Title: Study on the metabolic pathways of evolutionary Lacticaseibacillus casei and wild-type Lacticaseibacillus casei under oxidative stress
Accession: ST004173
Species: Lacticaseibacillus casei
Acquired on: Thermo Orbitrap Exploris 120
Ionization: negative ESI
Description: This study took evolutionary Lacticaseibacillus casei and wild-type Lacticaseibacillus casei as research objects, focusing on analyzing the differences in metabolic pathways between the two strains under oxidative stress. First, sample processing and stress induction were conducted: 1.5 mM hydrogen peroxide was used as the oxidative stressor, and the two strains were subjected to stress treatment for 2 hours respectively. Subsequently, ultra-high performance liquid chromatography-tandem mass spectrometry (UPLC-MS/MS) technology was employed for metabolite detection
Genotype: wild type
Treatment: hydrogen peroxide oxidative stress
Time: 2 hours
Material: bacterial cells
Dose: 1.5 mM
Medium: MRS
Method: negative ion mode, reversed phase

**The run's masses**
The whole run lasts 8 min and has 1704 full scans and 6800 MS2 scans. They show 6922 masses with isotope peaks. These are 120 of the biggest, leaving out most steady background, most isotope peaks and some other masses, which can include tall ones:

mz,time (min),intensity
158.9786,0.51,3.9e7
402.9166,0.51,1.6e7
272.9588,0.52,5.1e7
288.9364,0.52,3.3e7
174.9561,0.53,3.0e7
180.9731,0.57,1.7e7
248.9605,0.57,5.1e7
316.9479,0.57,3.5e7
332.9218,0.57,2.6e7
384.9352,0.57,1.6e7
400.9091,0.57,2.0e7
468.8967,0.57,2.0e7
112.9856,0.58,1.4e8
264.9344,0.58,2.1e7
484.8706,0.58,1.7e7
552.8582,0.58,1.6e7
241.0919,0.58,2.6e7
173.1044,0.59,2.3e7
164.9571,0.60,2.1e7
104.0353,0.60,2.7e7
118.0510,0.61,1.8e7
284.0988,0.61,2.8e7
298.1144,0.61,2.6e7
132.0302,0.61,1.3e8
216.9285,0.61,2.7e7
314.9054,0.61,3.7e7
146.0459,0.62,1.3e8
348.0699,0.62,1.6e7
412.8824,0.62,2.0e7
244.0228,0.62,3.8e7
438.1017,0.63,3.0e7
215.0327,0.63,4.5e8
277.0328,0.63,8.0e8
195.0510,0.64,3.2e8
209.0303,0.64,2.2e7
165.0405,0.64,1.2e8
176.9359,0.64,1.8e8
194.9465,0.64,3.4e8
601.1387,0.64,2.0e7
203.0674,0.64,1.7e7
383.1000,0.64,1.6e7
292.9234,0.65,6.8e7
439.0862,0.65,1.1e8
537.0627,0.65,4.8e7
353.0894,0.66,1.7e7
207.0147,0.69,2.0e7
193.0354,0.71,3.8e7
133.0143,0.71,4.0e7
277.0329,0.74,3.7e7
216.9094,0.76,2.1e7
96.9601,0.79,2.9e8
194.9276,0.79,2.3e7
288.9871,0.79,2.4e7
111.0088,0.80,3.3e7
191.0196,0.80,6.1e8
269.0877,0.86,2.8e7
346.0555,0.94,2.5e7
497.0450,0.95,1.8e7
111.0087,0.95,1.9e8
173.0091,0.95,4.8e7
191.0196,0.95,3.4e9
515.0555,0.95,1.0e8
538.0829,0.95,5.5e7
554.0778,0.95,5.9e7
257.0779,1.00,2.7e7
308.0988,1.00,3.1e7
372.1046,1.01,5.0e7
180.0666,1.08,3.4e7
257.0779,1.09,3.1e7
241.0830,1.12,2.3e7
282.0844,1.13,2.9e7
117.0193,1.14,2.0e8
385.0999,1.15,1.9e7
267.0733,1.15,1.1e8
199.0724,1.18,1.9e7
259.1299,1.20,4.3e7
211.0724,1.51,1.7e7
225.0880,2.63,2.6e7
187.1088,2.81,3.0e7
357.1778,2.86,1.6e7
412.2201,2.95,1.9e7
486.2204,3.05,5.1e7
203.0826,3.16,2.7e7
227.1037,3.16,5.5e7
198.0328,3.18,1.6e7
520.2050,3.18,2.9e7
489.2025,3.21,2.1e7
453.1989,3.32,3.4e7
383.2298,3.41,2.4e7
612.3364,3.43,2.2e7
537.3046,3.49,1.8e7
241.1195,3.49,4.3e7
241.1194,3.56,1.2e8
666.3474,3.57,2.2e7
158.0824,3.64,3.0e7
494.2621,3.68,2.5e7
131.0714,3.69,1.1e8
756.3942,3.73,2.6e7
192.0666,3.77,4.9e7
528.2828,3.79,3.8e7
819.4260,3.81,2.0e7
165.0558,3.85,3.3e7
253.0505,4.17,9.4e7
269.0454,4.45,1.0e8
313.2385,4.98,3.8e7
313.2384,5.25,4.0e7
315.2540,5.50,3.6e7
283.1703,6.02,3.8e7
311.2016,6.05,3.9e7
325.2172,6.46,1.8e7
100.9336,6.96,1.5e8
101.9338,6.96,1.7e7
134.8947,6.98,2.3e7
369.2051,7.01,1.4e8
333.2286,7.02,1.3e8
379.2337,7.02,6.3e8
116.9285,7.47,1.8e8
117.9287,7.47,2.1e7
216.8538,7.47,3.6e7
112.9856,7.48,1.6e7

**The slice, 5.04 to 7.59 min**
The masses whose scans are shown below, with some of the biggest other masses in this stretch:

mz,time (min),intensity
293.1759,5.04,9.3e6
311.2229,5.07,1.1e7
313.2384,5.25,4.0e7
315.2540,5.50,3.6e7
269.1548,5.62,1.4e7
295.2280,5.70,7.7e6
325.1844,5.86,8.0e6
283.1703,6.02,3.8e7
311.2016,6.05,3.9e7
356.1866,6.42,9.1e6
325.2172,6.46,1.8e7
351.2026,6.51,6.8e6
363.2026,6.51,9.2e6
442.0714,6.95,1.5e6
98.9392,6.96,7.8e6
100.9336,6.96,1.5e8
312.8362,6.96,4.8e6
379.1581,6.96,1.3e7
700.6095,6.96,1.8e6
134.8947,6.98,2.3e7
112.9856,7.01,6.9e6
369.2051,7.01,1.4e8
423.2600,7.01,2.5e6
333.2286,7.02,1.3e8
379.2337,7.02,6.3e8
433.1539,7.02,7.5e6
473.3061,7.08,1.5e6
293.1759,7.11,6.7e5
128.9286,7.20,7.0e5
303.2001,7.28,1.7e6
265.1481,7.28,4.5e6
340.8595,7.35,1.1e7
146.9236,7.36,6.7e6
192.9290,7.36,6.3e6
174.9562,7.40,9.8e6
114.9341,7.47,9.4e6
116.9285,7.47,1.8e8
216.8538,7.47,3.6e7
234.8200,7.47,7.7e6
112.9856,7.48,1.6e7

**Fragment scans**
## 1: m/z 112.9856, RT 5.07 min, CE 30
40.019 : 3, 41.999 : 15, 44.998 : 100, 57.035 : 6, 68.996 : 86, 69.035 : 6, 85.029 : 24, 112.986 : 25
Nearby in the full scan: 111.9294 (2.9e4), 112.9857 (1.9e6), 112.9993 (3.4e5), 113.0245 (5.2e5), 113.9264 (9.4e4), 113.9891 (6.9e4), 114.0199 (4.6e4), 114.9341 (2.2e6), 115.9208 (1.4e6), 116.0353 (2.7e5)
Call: Ion formula C2F3O2-; adduct and structure open.

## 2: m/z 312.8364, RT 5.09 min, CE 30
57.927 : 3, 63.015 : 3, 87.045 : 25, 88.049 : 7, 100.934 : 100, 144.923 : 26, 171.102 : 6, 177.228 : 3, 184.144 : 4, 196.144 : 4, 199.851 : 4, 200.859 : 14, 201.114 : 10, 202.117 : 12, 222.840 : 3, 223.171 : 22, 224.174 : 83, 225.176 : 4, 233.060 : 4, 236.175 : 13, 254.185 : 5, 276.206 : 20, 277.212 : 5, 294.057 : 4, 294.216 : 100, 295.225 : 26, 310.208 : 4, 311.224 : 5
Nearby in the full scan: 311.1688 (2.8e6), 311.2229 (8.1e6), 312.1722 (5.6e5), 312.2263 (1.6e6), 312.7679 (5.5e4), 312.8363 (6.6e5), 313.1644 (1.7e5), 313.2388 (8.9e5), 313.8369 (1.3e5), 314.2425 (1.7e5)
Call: Likely inorganic or metal-containing ion. This scan alone may not settle the call. The spectrum may be mixed.

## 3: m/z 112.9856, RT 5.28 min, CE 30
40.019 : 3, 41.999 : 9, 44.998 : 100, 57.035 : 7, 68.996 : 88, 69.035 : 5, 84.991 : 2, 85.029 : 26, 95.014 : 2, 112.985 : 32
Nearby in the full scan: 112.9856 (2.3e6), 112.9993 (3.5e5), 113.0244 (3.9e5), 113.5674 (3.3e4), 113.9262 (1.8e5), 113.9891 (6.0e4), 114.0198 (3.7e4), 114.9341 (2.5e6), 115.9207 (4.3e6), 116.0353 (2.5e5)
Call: Ion formula C2F3O2-; adduct and structure open.

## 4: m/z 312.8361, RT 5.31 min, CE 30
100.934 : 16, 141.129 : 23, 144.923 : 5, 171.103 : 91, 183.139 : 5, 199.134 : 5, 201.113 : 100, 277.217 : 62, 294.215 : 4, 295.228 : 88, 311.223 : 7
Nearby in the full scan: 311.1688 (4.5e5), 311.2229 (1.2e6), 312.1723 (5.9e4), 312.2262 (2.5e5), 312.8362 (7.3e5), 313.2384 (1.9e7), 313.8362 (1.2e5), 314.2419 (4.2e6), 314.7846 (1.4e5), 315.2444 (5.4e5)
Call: Likely inorganic or metal-containing ion. This scan alone may not settle the call. The spectrum may be mixed.

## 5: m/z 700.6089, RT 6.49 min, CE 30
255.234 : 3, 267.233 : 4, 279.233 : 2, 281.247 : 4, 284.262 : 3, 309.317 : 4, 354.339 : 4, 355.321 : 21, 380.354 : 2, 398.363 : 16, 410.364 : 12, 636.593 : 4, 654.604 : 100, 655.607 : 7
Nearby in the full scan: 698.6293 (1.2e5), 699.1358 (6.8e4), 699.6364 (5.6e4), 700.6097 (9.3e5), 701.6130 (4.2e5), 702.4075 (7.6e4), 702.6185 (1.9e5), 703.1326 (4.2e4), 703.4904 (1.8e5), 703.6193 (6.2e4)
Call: Ion formula C41H82NO7-; adduct and structure open. Class: Sphingolipids.
Peak assignments: 654.604 = C40H80NO5- | 410.364 = C25H48NO3- | 398.363 = C24H48NO3- | 355.321 = C22H43O3-

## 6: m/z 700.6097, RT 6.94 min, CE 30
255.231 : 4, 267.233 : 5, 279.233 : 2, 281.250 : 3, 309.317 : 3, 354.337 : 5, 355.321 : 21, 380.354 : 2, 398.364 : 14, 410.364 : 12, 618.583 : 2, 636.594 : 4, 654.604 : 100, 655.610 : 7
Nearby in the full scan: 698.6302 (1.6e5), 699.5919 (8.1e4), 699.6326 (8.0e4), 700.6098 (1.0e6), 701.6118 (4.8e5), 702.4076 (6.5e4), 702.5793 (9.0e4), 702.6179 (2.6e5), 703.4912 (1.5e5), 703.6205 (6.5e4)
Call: Ion formula C41H82NO7-; adduct and structure open. Class: Sphingolipids.
Peak assignments: 654.604 = C40H80NO5- | 410.364 = C25H48NO3- | 398.364 = C24H48NO3- | 355.321 = C22H43O3- | 354.337 = C22H44NO2- | 267.233 = C17H31O2-

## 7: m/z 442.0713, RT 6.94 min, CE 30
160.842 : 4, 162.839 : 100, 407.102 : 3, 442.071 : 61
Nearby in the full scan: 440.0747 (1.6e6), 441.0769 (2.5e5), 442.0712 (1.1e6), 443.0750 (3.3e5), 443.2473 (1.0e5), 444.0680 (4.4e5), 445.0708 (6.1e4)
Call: Likely inorganic or metal-containing ion.

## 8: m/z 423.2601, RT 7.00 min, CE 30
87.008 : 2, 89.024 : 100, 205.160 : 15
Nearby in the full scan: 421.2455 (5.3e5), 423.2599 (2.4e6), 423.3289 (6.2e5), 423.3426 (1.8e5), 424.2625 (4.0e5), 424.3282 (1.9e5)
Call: Precursor ion composition C20H39O9-; no structure assigned.
Peak assignments: 205.160 = C14H21O- | 89.024 = C3H5O3-

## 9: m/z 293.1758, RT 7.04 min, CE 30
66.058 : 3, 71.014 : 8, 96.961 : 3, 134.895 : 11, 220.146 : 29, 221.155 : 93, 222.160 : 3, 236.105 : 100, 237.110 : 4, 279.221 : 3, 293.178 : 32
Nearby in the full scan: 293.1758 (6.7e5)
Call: The ion is best explained as C17H25O4-.
Peak assignments: 293.178 = C17H25O4- (precursor) | 236.105 = C13H16O4-• | 221.155 = C14H21O2- | 220.146 = C14H20O2-• | 71.014 = C3H3O2-

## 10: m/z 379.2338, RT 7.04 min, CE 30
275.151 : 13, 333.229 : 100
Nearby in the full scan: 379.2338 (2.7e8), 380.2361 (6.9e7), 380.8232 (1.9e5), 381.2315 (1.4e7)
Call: Ion formula C18H35O8-; adduct and structure open. Class: Fatty Acyls.
Peak assignments: 333.229 = C17H33O6- | 275.151 = C13H23O6-

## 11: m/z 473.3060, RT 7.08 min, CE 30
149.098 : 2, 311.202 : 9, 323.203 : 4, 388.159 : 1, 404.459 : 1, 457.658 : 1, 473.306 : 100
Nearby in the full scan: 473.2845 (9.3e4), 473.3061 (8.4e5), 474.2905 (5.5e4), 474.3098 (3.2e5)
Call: Ion formula C32H41O3-; adduct and structure open. Class: Benzene and substituted derivatives.
Peak assignments: 473.306 = C32H41O3- (precursor) | 311.202 = C21H27O2- | 149.098 = C10H13O-

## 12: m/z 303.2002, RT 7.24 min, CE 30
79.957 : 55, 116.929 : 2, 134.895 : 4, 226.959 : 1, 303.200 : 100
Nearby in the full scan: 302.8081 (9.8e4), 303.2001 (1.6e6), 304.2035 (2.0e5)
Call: C16H31O3S-; most likely C16H32O3S as [M-H]-. No structure assigned. Class: Organic sulfonic acids and derivatives.
Chance of each structure for C16H32O3S [M-H]-: hexadec-2-ene-1-sulfonic acid, CCCCCCCCCCCCCC=CCS(=O)(=O)O (0.44) | not listed (0.56)

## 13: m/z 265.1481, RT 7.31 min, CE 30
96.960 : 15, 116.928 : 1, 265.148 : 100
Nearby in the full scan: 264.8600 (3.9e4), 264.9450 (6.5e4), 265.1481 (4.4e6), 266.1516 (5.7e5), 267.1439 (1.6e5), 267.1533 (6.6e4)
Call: Dodecyl sulfate, CCCCCCCCCCCCOS(=O)(=O)O or a close isomer (C12H26O4S, [M-H]-). Class: Organic sulfuric acids and derivatives.
Peak assignments: 265.148 = C12H25O4S- (precursor) | 96.960 = HO4S-

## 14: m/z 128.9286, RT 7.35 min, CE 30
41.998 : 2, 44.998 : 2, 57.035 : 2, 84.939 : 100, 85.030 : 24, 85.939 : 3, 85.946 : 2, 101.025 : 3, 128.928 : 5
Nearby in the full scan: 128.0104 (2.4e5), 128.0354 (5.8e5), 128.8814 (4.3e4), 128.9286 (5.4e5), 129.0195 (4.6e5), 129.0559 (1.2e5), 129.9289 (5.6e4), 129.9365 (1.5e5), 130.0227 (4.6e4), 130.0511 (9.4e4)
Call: Likely inorganic or metal-containing ion. The spectrum may be mixed.

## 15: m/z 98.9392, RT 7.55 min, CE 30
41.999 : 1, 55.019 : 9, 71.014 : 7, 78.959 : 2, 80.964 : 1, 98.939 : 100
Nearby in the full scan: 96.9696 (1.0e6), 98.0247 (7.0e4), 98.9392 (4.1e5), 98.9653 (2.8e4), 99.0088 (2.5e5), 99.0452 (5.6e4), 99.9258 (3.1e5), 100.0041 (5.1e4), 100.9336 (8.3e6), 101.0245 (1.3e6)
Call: No confident match or formula.

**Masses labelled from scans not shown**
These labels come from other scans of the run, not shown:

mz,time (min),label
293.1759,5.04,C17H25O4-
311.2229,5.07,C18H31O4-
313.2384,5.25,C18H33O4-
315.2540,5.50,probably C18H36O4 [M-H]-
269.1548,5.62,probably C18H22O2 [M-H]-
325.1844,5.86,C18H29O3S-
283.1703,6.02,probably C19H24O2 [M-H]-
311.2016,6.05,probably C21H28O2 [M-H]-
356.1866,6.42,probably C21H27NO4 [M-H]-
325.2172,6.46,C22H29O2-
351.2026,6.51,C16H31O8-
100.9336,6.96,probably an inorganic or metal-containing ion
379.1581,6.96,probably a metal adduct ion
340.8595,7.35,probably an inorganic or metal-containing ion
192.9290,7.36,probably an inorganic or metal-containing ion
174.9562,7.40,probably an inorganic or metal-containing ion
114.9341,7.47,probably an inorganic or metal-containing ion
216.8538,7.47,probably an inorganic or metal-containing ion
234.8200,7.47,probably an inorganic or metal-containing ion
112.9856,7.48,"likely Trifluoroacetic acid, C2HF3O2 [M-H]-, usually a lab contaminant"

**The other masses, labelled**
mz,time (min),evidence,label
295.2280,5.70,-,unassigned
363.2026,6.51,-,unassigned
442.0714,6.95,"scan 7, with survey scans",probably an isotope peak of 440.0746
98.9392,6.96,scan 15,unassigned
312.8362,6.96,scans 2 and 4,probably an inorganic or metal-containing ion
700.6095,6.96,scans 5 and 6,C41H82NO7-
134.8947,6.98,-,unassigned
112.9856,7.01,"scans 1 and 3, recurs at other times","probably C2F3O2- (perhaps background, or a peak's tail)"
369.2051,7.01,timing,probably [M+Cl]- of the molecule that gives 379.2337 (C17H34O6)
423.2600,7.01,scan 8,C20H39O9-
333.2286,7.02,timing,probably [M-H]- of the molecule that gives 379.2337 (C17H34O6)
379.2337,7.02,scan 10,"C18H35O8-, which with 333.2286 and 369.2051 fits [M+HCOO]- of C17H34O6"
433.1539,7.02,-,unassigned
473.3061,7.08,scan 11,C32H41O3-
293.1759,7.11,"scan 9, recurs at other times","C17H25O4- (perhaps background, or a peak's tail)"
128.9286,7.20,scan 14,probably an inorganic or metal-containing ion
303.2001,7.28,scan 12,probably C16H32O3S [M-H]-
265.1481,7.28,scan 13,"Dodecyl sulfate or an isomer, C12H26O4S [M-H]-, usually a lab contaminant"
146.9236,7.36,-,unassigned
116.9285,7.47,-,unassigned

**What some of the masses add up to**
- At 7.02 min, 3 masses probably come from one molecule, C17H34O6: 379.2337 [M+HCOO]-, 333.2286 [M-H]- and 369.2051 [M+Cl]-.